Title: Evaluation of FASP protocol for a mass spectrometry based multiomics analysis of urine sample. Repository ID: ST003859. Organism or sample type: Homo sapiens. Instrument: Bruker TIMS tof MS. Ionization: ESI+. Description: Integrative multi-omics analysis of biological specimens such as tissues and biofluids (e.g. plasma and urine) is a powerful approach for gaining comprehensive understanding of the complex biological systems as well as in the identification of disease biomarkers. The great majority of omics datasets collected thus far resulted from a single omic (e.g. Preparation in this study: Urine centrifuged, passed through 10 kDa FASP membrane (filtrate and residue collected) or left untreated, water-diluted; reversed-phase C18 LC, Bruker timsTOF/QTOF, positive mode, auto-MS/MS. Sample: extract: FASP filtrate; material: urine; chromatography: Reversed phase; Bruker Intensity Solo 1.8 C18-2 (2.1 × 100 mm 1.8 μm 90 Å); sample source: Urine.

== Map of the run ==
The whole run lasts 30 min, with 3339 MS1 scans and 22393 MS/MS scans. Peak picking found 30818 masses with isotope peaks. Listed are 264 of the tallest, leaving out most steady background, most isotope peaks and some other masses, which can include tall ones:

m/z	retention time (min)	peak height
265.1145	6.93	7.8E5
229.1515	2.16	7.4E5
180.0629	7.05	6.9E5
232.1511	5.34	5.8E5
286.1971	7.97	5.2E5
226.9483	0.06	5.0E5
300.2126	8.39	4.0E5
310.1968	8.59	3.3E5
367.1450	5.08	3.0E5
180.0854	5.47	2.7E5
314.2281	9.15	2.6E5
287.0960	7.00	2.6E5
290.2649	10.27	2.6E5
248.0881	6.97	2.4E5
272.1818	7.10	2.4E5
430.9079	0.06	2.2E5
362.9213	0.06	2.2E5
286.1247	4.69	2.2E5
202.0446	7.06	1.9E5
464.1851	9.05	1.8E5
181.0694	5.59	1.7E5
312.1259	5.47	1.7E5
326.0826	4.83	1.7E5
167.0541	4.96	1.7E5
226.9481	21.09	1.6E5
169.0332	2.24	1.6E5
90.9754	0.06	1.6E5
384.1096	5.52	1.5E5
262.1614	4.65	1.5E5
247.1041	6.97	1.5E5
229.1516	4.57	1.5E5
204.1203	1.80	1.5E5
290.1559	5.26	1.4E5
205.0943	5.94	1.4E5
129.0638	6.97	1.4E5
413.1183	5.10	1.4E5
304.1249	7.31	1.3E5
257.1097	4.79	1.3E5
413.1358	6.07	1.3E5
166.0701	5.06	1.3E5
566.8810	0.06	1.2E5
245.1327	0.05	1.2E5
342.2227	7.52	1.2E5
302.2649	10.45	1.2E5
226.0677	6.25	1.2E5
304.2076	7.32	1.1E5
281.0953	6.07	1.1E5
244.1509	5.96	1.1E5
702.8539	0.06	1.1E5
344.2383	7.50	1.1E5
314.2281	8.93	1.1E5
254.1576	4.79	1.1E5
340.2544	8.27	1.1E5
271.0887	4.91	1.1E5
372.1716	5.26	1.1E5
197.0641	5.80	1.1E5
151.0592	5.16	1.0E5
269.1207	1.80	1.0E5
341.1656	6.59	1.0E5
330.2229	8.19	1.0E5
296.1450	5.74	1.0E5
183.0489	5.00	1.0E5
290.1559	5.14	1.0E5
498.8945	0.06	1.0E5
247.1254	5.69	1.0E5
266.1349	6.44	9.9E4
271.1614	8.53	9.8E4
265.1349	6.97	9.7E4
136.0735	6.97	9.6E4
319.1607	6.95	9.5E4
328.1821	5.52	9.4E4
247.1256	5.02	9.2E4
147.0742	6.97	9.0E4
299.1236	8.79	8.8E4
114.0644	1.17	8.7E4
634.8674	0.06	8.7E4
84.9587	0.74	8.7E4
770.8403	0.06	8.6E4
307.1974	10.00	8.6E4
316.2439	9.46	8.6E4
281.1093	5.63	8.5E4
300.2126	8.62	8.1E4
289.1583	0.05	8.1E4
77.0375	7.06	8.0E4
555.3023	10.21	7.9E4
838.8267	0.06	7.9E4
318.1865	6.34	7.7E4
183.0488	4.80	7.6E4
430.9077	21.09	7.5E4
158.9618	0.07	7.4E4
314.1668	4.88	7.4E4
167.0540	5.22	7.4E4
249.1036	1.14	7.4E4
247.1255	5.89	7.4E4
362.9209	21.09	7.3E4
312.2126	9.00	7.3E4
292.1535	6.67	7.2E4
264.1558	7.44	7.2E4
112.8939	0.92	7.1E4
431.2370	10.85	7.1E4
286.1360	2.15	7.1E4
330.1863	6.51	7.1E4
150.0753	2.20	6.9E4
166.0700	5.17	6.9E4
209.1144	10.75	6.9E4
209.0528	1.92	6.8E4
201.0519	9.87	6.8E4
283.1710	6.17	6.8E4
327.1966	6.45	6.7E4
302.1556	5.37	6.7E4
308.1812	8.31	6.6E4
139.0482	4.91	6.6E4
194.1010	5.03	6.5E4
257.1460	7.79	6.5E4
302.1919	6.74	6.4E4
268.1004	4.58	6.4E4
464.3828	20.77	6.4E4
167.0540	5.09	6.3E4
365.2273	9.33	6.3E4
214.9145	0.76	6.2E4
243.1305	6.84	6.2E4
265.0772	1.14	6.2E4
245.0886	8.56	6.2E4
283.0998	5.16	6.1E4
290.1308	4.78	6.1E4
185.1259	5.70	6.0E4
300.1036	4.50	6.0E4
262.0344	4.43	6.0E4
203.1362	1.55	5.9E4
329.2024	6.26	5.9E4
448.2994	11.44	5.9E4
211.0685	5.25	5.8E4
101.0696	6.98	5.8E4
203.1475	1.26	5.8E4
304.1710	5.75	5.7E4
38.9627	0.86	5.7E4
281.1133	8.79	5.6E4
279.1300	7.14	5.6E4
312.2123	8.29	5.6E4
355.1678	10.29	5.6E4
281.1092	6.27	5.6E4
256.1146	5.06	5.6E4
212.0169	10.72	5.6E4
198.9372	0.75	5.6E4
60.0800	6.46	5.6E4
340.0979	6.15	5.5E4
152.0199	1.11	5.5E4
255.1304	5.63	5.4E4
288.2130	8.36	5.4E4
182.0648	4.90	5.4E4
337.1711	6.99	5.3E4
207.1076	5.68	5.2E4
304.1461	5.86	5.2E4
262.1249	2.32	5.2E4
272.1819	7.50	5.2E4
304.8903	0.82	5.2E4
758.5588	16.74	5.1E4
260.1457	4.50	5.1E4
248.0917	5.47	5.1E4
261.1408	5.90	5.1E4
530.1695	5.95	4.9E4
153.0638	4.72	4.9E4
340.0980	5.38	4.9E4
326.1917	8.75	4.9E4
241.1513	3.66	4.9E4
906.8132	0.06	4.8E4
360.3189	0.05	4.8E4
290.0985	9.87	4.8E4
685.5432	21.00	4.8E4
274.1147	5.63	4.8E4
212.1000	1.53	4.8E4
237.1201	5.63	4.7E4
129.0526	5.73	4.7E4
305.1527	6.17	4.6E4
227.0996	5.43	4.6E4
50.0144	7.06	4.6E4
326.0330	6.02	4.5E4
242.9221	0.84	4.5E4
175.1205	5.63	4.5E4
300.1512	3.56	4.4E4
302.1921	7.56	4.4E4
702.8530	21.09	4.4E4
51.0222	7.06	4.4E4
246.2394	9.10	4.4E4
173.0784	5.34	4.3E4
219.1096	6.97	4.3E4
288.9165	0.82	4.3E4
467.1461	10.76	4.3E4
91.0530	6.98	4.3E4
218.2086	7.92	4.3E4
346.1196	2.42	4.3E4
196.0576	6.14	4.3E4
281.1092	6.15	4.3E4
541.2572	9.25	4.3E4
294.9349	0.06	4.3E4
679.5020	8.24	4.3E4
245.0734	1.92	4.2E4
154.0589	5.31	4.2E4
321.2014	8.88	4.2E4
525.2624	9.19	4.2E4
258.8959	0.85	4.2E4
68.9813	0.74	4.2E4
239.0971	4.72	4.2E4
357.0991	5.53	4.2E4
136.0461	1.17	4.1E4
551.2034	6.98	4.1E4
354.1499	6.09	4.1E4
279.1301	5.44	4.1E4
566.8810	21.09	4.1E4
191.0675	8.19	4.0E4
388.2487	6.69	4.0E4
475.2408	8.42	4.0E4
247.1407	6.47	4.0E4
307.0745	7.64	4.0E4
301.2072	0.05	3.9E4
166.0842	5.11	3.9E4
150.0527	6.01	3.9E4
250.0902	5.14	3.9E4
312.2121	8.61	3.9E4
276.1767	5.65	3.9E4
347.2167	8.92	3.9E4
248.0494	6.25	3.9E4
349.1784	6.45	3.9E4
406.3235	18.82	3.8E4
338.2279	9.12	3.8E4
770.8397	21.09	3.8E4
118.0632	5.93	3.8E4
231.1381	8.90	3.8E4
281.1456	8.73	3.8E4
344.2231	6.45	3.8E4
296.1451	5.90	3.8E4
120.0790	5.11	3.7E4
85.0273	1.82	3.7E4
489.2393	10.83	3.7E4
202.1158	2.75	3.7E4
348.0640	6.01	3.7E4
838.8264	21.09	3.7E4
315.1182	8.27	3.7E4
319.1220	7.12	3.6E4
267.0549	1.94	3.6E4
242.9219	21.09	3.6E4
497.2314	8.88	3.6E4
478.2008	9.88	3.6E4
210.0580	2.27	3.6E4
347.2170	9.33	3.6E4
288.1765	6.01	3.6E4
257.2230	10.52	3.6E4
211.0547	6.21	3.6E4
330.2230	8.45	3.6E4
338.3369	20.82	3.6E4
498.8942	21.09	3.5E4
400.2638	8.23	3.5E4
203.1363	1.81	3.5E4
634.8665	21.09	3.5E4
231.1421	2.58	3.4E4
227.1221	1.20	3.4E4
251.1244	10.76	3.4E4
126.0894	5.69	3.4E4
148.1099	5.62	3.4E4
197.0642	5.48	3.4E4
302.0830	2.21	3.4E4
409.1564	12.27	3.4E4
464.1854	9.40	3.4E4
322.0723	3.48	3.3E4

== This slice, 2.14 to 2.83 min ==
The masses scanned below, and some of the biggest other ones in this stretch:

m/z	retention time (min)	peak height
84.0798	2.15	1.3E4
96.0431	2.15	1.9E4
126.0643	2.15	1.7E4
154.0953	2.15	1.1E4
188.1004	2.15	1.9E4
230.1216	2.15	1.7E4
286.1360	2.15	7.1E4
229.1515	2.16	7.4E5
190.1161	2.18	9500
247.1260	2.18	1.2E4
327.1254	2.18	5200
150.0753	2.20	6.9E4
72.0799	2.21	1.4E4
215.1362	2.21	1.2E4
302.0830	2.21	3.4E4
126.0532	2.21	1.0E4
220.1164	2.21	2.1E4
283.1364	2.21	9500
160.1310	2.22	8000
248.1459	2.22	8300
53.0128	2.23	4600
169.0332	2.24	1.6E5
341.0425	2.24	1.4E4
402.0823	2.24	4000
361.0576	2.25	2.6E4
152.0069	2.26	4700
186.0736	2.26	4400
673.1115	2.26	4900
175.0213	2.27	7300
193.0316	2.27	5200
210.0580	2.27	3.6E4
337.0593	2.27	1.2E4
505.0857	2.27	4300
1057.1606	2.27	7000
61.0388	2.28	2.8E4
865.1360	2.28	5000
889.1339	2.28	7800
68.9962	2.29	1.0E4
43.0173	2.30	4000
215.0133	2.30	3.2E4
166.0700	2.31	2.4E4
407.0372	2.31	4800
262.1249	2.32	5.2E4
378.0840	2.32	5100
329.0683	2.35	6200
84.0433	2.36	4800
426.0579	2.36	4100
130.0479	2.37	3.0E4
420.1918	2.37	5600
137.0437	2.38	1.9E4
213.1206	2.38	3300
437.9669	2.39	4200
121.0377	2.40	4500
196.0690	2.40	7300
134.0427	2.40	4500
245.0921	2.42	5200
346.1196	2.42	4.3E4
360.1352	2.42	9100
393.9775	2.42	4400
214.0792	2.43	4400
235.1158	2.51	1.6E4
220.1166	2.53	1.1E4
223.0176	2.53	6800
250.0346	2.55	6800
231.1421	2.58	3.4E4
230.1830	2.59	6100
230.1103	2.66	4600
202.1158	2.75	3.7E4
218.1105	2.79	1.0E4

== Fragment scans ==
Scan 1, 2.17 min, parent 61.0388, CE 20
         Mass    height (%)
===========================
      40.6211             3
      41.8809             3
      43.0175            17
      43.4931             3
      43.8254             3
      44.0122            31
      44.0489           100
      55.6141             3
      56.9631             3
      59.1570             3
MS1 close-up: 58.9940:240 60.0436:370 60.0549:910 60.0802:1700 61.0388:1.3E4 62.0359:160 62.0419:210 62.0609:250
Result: Composition CH5N2O+; not identified further. A better scan would help confirm this. Some main peaks are unassigned, so the spectrum may be mixed.

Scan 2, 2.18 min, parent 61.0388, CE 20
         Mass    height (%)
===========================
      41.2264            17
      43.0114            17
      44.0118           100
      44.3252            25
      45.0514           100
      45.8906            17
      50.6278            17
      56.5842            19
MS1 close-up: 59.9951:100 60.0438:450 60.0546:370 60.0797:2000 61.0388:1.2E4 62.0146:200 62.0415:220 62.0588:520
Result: Best ion formula, uncertain: CH5N2O+.

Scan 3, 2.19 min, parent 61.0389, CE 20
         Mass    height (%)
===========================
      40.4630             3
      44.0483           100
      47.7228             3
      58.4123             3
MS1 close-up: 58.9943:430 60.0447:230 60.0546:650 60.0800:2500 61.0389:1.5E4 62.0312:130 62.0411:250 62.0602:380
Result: Composition CH5N2O+; not identified further. A better scan would help confirm this. Some main peaks are unassigned, so the spectrum may be mixed.

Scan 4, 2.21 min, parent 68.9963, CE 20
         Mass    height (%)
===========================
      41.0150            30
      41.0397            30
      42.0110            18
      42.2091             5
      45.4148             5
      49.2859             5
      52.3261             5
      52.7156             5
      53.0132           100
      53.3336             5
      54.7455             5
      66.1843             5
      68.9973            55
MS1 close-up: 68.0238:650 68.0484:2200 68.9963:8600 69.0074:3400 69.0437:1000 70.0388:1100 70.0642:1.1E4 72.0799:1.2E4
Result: Composition C3HO2+; not identified further. Possibly formed in the source. Some main peaks are unassigned, so the spectrum may be mixed.

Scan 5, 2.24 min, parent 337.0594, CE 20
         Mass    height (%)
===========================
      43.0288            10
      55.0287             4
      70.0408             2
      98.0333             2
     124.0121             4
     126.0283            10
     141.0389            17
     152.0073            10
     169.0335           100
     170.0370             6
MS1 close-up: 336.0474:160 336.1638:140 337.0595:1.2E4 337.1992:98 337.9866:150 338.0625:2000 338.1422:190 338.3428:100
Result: Composition C10H9N8O6+; not identified further. Confidence 0.96.
Peaks:
- 55.0287 = C2H3N2+
- 126.0283 = C4H4N3O2+

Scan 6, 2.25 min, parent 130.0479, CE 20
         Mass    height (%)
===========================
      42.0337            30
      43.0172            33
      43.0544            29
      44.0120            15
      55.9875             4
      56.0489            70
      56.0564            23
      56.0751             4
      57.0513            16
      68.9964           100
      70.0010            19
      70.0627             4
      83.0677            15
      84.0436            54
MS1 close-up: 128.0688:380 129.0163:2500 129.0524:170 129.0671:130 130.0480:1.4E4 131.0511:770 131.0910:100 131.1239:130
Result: Composition C5H8NO3+; not identified further. Confidence 0.94.
Peaks:
- 42.0337 = C2H4N+ (C3H4O3 lost)
- 43.0172 = C2H3O+ (C3H5NO2 lost)
- 43.0544 = C3H7+ (C2HNO3 lost)
- 44.0120 = CH2NO+ (C4H6O2 lost)
- 56.0489 = C3H6N+ (C2H2O3 lost)
- 68.9964 = C3HO2+ (C2H7NO lost)
- 84.0436 = C4H6NO+ (CH2O2 lost)

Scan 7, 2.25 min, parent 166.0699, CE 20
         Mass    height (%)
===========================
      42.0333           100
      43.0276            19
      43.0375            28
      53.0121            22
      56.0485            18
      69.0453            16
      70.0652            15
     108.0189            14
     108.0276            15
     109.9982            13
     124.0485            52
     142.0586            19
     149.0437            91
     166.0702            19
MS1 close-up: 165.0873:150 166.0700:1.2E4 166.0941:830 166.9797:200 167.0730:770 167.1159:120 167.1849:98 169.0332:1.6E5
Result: C6H8N5O+; most likely C6H7N5O as [M+H]+. No structure assigned. A better scan would help confirm this. Confidence 0.87.
Peaks:
- 42.0333 = C2H4N+
- 53.0121 = C2HN2+
- 56.0485 = C3H6N+
- 69.0453 = C3H5N2+ (C3H3N3O lost)
- 70.0652 = C4H8N+ (C2N4O lost)
- 108.0189 = C4H2N3O+ (C2H6N2 lost)
- 124.0485 = C5H6N3O+ (CH2N2 lost)
- 149.0437 = C6H5N4O+ (NH3 lost)
- 166.0702 = C6H8N5O+ (precursor)
Ranked candidates for C6H7N5O [M+H]+:
- 7-MeG, Cn1cnc2nc(N)nc(O)c21 (0.18)
- 9-Methylguanine, Cn1cnc2c(O)nc(N)nc21 (0.11)
- other (0.71)

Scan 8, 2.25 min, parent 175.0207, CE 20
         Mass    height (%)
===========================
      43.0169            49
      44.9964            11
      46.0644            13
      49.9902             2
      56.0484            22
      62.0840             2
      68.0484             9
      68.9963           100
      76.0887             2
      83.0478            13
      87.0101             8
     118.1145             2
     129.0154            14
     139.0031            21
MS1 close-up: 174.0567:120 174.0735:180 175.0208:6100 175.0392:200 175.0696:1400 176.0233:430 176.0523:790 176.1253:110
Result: Best ion formula, uncertain: C6H7O6+. Confidence 0.61.
Peaks:
- 43.0169 = C2H3O+
- 44.9964 = CHO2+
- 68.9963 = C3HO2+
Ranked candidates for C6H6O6 [M+H]+:
- 3,4-dihydroxyhexa-2,4-dienedioic acid, O=C(O)C=C(O)C(O)=CC(=O)O (0.23)
- Aconitic acid, O=C(O)C=C(CC(=O)O)C(=O)O (0.10)
- 2-acetyloxybut-2-enedioic acid, CC(=O)OC(=CC(=O)O)C(=O)O (0.07)
- other (0.60)

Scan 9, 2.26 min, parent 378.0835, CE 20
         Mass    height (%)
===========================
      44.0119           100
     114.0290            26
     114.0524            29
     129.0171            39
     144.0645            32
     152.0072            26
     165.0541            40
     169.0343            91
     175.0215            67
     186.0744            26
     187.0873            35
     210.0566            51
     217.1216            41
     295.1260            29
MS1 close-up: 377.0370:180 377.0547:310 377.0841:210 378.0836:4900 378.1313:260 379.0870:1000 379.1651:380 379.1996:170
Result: Best ion formula, uncertain: C12H12N9O6+. Another ion of the same compound would help confirm this. Confidence 0.78.
Peaks:
- 44.0119 = CH2NO+
- 114.0290 = C3H4N3O2+
- 169.0343 = C5H5N4O3+

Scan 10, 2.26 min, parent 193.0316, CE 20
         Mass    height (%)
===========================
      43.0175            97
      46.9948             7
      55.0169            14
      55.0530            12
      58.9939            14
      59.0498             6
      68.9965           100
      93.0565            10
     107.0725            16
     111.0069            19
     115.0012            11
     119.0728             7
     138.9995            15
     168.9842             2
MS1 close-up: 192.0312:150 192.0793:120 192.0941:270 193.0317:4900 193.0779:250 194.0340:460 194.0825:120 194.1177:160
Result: [M+H]+ of C6H8O7; best candidate, uncertain: Citric acid, O=C(O)CC(O)(CC(=O)O)C(=O)O. Confidence 0.54.
Peaks:
- 43.0175 = C2H3O+
- 55.0169 = C3H3O+
- 59.0498 = C3H7O+
- 68.9965 = C3HO2+
- 111.0069 = C5H3O3+
- 115.0012 = C4H3O4+ (C2H6O3 lost)
Ranked candidates for C6H8O7 [M+H]+:
- Citric acid, O=C(O)CC(O)(CC(=O)O)C(=O)O (0.54)
- 2-[(3R)-3,5,5-trihydroxy-2-oxooxolan-3-yl]acetic acid, O=C(O)CC1(O)CC(O)(O)OC1=O (0.08)
- 2-(dioxiran-3-ylmethyl)-2-hydroxybutanedioic acid, O=C(O)CC(O)(CC1OO1)C(=O)O (0.08)
- 2-(1-hydroperoxyethenyl)-2-hydroxybutanedioic acid, C=C(OO)C(O)(CC(=O)O)C(=O)O (0.04)
- other (0.26)

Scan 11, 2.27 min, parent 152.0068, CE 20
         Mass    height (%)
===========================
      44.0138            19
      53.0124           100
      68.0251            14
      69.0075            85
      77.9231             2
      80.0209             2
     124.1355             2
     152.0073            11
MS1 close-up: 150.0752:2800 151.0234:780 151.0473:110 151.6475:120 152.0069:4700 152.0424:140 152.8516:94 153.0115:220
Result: Comes out with scan 5, whose fragments include this mass, so it may be a piece formed before the scan. From this scan alone: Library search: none. Formula: undetermined. Fragments with one fitting formula: 69.0075 C2HN2O+, 53.0124 C2HN2+.

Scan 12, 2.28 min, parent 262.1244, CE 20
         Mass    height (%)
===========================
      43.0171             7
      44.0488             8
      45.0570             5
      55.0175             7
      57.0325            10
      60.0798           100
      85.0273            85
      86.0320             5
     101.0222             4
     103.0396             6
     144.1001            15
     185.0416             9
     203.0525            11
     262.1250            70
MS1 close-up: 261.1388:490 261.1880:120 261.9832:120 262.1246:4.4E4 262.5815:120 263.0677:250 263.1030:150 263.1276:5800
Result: A weak lead: CAR 4:1;O2, C11H19NO6, [M+H]+. Confidence 0.54.
Peaks:
- 43.0171 = C2H3O+
- 44.0488 = C2H6N+
- 55.0175 = C3H3O+
- 57.0325 = C3H5O+
- 60.0798 = C3H10N+
- 85.0273 = C4H5O2+
- 101.0222 = C4H5O3+
- 103.0396 = C4H7O3+
- 144.1001 = C7H14NO2+
- 185.0416 = C8H9O5+
- 203.0525 = C8H11O6+ (C3H9N lost)
- 262.1250 = C11H20NO6+ (precursor)

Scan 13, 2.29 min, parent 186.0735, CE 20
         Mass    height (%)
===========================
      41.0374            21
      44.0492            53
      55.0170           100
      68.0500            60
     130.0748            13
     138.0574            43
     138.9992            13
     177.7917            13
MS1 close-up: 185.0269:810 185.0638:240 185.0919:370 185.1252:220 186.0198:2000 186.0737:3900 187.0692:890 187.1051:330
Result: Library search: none. Formula candidates: C8H12NO4+, score 0.31. Fragments with one fitting formula: 55.0170 C3H3O+, 44.0492 C2H6N+, 41.0374 C3H5+.

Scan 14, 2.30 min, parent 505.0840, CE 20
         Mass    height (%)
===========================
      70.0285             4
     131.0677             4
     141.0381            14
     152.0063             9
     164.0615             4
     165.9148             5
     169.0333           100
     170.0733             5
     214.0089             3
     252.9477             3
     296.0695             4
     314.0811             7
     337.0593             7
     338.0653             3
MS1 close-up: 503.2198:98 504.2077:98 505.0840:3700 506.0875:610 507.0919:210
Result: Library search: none. Formula candidates: C25H17N2O10+, score 0.08.

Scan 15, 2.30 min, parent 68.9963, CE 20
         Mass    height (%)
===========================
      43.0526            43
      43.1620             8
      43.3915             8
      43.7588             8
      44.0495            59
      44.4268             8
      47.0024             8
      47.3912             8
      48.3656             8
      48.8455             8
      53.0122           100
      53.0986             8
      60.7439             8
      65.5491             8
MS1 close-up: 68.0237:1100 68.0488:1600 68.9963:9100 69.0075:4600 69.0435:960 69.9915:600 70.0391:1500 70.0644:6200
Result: Appears at about the same time as scan 10, whose fragments include this mass, so it may be a piece formed before the scan. Without that clue: Composition C3HO2+; not identified further. Possibly formed in the source.

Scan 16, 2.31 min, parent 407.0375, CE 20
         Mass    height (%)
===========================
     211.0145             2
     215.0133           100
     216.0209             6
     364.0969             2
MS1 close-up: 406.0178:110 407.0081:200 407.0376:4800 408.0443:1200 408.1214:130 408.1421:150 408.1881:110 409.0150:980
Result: Comes out with scan 10, and together they fit one molecule, C6H8O7, as [M+H]+ there and [2M+Na]+ here. Tentatively Citric acid, O=C(O)CC(O)(CC(=O)O)C(=O)O or a related isomer (C6H8O7, [2M+Na]+). Another ion of the same compound would help confirm this. Confidence 0.52.
Peaks:
- 215.0133 = C6H8NaO7+

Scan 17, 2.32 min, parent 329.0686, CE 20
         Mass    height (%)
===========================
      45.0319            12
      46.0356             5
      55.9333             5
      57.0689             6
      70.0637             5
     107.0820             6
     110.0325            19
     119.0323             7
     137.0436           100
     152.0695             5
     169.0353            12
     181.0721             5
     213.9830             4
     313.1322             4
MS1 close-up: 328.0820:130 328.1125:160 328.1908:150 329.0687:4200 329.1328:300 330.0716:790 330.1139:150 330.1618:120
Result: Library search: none. Formula candidates: C15H13N4O3S+, score 0.36; C9H14N4NaO8+, score 0.12. Fragments with one fitting formula: 110.0325 C4H4N3O+, 70.0637 C4H8N+, 57.0689 C4H9+, 45.0319 C2H5O+.

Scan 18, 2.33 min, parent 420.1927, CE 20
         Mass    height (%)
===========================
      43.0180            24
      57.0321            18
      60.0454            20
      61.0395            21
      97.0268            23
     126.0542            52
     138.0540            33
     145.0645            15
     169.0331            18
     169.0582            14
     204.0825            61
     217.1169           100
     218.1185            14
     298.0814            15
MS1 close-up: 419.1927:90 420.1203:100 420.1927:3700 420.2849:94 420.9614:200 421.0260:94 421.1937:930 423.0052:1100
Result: C17H30N3O9+; most likely C17H29N3O9 as [M+H]+. No structure assigned. Confidence 0.87. Likely class: Organooxygen compounds. A better scan would help confirm this.
Peaks:
- 43.0180 = C2H3O+
- 57.0321 = C3H5O+
- 60.0454 = C2H6NO+
- 97.0268 = C5H5O2+
- 126.0542 = C6H8NO2+
- 138.0540 = C7H8NO2+
- 145.0645 = C10H9O+
- 169.0331 = C4H9O7+
- 169.0582 = C7H9N2O3+
- 217.1169 = C9H17N2O4+
Ranked candidates for C17H29N3O9 [M+H]+:
- CC(=O)NC1C(OC(C)C(N)C(=O)N2CCCC2C(=O)O)OC(CO)C(O)C1O (in silico) (0.16)
- other (0.84)

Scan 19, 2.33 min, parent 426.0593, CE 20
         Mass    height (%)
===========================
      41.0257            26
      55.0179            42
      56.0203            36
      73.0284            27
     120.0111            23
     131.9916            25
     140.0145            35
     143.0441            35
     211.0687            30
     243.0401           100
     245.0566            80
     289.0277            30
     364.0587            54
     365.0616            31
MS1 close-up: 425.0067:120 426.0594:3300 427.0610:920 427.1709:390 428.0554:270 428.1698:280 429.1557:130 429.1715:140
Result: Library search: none. Formula candidates: C19H17NNaO7S+, score 0.44. Fragments with one fitting formula: 73.0284 C3H5O2+, 55.0179 C3H3O+.

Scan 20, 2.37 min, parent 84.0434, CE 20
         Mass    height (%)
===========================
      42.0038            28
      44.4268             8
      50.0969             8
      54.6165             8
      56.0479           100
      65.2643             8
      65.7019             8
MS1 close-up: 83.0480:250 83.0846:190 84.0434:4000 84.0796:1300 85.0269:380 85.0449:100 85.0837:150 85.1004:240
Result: Composition C4H6NO+; not identified further. A better scan would help confirm this. Confidence 0.98.
Peaks:
- 56.0479 = C3H6N+ (CO lost)

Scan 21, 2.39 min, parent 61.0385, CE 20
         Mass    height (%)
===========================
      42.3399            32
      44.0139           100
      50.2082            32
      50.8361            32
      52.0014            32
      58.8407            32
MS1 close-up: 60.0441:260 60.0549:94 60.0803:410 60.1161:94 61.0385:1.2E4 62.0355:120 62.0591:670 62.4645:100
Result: Composition CH5N2O+; not identified further. A better scan would help confirm this. Some main peaks are unassigned, so the spectrum may be mixed.

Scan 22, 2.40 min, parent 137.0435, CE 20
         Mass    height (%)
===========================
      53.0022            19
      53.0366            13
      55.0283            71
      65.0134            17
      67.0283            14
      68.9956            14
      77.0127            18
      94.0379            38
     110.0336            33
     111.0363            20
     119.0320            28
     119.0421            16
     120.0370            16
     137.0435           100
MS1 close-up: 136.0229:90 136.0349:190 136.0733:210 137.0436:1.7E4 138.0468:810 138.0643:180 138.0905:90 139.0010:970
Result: [M+H]+ of C5H4N4O; best candidate, uncertain: Hypoxanthine, Oc1ncnc2nc[nH]c12. A better scan would help confirm this. Confidence 0.68.
Peaks:
- 53.0022 = C3HO+ (C2H4N4 lost)
- 55.0283 = C2H3N2+ (C3H2N2O lost)
- 65.0134 = C3HN2+ (C2H4N2O lost)
- 67.0283 = C3H3N2+ (C2H2N2O lost)
- 77.0127 = C4HN2+ (CH4N2O lost)
- 94.0379 = C4H4N3+ (HNCO lost)
- 110.0336 = C4H4N3O+ (HCN lost)
- 137.0435 = C5H5N4O+ (precursor)
Ranked candidates for C5H4N4O [M+H]+:
- Hypoxanthine, Oc1ncnc2nc[nH]c12 (0.68)
- Allopurinol, Oc1ncnc2n[nH]cc12 (0.07)
- other (0.25)

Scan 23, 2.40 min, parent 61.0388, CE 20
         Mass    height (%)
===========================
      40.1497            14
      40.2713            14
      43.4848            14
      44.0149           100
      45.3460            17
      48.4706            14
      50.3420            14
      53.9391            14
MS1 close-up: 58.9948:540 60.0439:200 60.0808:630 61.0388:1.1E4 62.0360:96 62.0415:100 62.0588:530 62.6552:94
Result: Composition CH5N2O+; not identified further. A better scan would help confirm this.

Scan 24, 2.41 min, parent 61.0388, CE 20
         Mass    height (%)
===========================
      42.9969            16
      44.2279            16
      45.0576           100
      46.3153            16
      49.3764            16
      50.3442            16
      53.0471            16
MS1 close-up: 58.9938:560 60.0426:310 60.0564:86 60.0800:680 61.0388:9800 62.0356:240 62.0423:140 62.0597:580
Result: Best ion formula, uncertain: CH5N2O+. Some main peaks are unassigned, so the spectrum may be mixed.

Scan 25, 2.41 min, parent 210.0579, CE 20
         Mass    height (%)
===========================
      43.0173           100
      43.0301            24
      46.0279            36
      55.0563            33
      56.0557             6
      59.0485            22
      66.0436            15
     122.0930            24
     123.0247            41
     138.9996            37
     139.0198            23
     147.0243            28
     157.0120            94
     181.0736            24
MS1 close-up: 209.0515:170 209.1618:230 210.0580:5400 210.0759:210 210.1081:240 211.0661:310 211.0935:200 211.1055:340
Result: Elutes with scan 10, and the two masses fit one molecule, C6H8O7, as [M+H]+ there and [M+NH4]+ here. So this ion is probably C6H12NO7+.
Peaks:
- 43.0173 = C2H3O+
- 59.0485 = C3H7O+
- 157.0120 = C6H5O5+ (2 H2O + NH3 lost)

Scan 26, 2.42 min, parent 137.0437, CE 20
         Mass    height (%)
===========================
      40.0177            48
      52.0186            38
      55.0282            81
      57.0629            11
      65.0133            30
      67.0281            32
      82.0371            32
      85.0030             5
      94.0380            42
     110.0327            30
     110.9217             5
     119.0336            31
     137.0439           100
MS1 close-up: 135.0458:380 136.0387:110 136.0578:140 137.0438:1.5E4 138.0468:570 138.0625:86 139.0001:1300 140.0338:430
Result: Likely Hypoxanthine, Oc1ncnc2nc[nH]c12 (C5H4N4O, [M+H]+). Confidence 0.71. Likely class: Imidazopyrimidines.
Peaks:
- 40.0177 = C2H2N+ (C3H3N3O lost)
- 52.0186 = C3H2N+ (C2H3N3O lost)
- 55.0282 = C2H3N2+ (C3H2N2O lost)
- 65.0133 = C3HN2+ (C2H4N2O lost)
- 67.0281 = C3H3N2+ (C2H2N2O lost)
- 94.0380 = C4H4N3+ (HNCO lost)
- 110.0327 = C4H4N3O+ (HCN lost)
- 119.0336 = C5H3N4+ (H2O lost)
- 137.0439 = C5H5N4O+ (precursor)
Ranked candidates for C5H4N4O [M+H]+:
- Hypoxanthine, Oc1ncnc2nc[nH]c12 (0.71)
- Allopurinol, Oc1ncnc2n[nH]cc12 (0.07)
- other (0.22)

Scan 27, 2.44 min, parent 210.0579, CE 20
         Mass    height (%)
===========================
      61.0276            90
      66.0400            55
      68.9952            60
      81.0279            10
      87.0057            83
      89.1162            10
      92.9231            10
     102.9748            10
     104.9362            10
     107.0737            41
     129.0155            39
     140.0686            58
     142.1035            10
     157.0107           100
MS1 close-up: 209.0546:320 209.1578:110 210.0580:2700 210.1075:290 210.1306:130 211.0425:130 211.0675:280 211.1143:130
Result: Comes out with scan 10, and together they fit one molecule, C6H8O7, as [M+H]+ there and [M+NH4]+ here. [M+NH4]+ of C6H8O7; best candidate, uncertain: Citric acid, O=C(O)CC(O)(CC(=O)O)C(=O)O. Confidence 0.67. Likely class: Carboxylic acids and derivatives. A better scan would help confirm this.
Peaks:
- 61.0276 = C2H5O2+
- 68.9952 = C3HO2+
- 87.0057 = C3H3O3+
- 157.0107 = C6H5O5+ (2 H2O + NH3 lost)
Ranked candidates for C6H8O7 [M+NH4]+:
- Citric acid, O=C(O)CC(O)(CC(=O)O)C(=O)O (0.67)
- 2-(dioxiran-3-ylmethyl)-2-hydroxybutanedioic acid, O=C(O)CC(O)(CC1OO1)C(=O)O (0.06)
- 2-[(3R)-3,5,5-trihydroxy-2-oxooxolan-3-yl]acetic acid, O=C(O)CC1(O)CC(O)(O)OC1=O (0.06)
- other (0.21)

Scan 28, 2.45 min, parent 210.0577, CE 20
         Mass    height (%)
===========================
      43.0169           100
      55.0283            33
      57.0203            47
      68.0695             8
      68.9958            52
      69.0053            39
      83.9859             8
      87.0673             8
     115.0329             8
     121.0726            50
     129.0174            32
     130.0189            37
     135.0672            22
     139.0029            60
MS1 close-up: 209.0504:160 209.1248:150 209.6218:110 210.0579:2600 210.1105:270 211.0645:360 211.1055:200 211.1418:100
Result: Comes out with scan 10, and together they fit one molecule, C6H8O7, as [M+H]+ there and [M+NH4]+ here. The ion is then C6H12NO7+.
Peaks:
- 43.0169 = C2H3O+
- 68.9958 = C3HO2+
- 129.0174 = C5H5O4+

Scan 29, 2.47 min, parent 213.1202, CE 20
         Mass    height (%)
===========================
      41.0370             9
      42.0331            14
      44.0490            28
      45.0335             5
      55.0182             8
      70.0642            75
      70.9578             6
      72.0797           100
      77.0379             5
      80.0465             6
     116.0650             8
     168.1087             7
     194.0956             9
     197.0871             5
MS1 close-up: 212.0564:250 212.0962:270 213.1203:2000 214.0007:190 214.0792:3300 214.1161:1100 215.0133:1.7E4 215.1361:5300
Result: C10H17N2O3+; most likely C10H16N2O3 as [M+H]+. No structure assigned. A better scan would help confirm this. Confidence 0.77.
Peaks:
- 41.0370 = C3H5+
- 42.0331 = C2H4N+
- 44.0490 = C2H6N+
- 45.0335 = C2H5O+
- 55.0182 = C3H3O+
- 70.0642 = C4H8N+
- 72.0797 = C4H10N+
- 77.0379 = C6H5+

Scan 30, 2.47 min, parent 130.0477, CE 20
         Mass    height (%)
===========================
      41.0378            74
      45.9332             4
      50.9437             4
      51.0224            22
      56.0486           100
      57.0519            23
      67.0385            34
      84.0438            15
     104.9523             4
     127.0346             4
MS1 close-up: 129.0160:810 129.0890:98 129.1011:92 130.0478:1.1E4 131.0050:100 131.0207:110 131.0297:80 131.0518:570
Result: C5H8NO3+; most likely C5H7NO3 as [M+H]+. No structure assigned. Confidence 0.96.
Peaks:
- 41.0378 = C3H5+ (C2H3NO3 lost)
- 51.0224 = C4H3+ (CH5NO3 lost)
- 56.0486 = C3H6N+ (C2H2O3 lost)
- 84.0438 = C4H6NO+ (CH2O2 lost)
Ranked candidates for C5H7NO3 [M+H]+:
- Pyroglutamic acid, O=C1CCC(C(=O)O)N1 (0.12)
- 4-hydroxy-2,3-dihydro-1H-pyrrole-2-carboxylic acid, O=C(O)C1CC(O)=CN1 (0.11)
- 3,6-dihydro-2H-oxazine-6-carboxylic acid, O=C(O)C1C=CCNO1 (0.06)
- 6-oxa-1-azabicyclo[3.1.0]hexane-2-carboxylic acid, O=C(O)C1CCC2ON21 (0.04)
- 2-amino-3-oxopent-4-enoic acid, C=CC(=O)C(N)C(=O)O (0.03)
- other (0.64)

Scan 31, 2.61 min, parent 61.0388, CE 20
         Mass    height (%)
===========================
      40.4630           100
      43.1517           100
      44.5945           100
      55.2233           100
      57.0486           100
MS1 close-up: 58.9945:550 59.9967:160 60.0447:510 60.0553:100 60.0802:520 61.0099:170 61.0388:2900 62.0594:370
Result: Best ion formula, uncertain: CH5N2O+. A better scan would help confirm this.

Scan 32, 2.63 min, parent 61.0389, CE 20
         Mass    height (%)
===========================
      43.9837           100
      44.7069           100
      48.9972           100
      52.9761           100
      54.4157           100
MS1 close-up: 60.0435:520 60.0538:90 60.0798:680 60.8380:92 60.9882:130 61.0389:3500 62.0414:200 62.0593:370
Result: Best ion formula, uncertain: CH5N2O+. Some main peaks are unassigned, so the spectrum may be mixed.

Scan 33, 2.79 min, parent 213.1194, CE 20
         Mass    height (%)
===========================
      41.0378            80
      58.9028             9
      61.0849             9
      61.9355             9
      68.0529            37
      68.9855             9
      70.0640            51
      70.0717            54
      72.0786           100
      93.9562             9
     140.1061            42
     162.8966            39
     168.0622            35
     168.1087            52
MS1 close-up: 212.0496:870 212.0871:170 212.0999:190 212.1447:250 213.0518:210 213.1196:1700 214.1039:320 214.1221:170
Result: Best ion formula, uncertain: C10H17N2O3+. Confidence 0.79. Likely class: Carboxylic acids and derivatives. A better scan would help confirm this.
Peaks:
- 41.0378 = C3H5+
- 70.0640 = C4H8N+
- 72.0786 = C4H10N+
- 140.1061 = C8H14NO+ (C2H3NO2 lost)

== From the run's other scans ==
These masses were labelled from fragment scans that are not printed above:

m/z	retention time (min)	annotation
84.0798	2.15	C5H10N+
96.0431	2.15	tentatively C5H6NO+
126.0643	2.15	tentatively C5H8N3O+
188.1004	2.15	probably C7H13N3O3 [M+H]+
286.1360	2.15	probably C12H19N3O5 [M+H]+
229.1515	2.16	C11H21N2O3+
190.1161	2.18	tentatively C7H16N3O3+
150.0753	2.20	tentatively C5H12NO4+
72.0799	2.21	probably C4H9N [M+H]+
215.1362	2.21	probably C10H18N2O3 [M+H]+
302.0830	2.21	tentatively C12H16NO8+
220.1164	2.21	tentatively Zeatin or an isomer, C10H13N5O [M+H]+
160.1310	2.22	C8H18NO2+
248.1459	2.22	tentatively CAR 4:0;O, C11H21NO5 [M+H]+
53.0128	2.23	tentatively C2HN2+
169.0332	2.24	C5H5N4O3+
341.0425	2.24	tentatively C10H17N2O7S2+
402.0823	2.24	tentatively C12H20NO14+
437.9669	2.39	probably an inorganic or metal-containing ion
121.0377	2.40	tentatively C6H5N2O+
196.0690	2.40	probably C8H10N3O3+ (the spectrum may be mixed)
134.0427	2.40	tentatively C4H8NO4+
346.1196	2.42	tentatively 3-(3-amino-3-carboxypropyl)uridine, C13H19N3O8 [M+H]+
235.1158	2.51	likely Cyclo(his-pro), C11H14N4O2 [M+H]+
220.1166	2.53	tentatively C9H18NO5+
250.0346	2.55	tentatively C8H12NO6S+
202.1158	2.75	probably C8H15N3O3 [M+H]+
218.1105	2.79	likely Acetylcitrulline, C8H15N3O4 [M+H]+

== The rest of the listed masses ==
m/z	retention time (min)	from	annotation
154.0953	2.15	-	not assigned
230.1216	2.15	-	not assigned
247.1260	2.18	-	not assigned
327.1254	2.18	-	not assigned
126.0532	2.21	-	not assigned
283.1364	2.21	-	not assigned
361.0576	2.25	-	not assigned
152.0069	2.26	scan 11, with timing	probably an in-source fragment of the molecule that gives 337.0593 (C10H9N8O6+)
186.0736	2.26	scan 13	not assigned
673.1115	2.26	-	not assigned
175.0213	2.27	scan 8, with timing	C6H7O6+, probably an in-source fragment of the molecule that gives 378.0840 (tentatively C12H12N9O6+)
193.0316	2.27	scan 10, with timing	probably [M+H]+ of the molecule that gives 210.0580 (tentatively Citric acid)
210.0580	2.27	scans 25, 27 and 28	tentatively Citric acid, C6H8O7 [M+NH4]+
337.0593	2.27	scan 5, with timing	probably [2M+H]+ of the molecule that gives 169.0332 (C5H4N4O3)
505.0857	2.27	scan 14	not assigned
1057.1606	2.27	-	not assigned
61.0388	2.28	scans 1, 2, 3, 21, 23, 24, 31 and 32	probably CH5N2O+ (the spectrum may be mixed)
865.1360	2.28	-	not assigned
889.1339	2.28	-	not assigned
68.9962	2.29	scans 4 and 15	probably C3HO2+ (the spectrum may be mixed)
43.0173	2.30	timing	probably an in-source fragment of the molecule that gives 210.0580 (tentatively Citric acid)
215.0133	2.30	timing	probably [M+Na]+ of the molecule that gives 210.0580 (tentatively Citric acid)
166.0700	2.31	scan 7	probably C6H7N5O [M+H]+
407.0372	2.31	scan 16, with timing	probably [2M+Na]+ of the molecule that gives 210.0580 (tentatively Citric acid)
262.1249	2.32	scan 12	tentatively CAR 4:1;O2, C11H19NO6 [M+H]+
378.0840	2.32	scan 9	tentatively C12H12N9O6+
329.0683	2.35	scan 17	not assigned
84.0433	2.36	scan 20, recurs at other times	probably C4H6NO+ (perhaps background, or a peak's tail)
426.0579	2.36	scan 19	not assigned
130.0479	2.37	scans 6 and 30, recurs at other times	probably C5H7NO3 [M+H]+ (perhaps background, or a peak's tail)
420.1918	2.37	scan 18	probably C17H29N3O9 [M+H]+
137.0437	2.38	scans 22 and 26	likely Hypoxanthine, C5H4N4O [M+H]+
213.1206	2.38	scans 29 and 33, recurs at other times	probably C10H16N2O3 [M+H]+ (perhaps background, or a peak's tail)
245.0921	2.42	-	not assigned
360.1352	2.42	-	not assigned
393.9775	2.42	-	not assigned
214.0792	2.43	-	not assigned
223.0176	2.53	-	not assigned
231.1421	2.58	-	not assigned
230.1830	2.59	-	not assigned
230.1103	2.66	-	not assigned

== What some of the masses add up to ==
- At 2.24 min, 2 masses probably come from one molecule, C5H4N4O3: 169.0332 [M+H]+ and 337.0593 [2M+H]+.
- At 2.27 min, 5 masses probably come from one molecule, tentatively Citric acid (C6H8O7): 210.0580 [M+NH4]+, 193.0316 [M+H]+, 215.0133 [M+Na]+, 407.0372 [2M+Na]+ and 43.0173 fragment.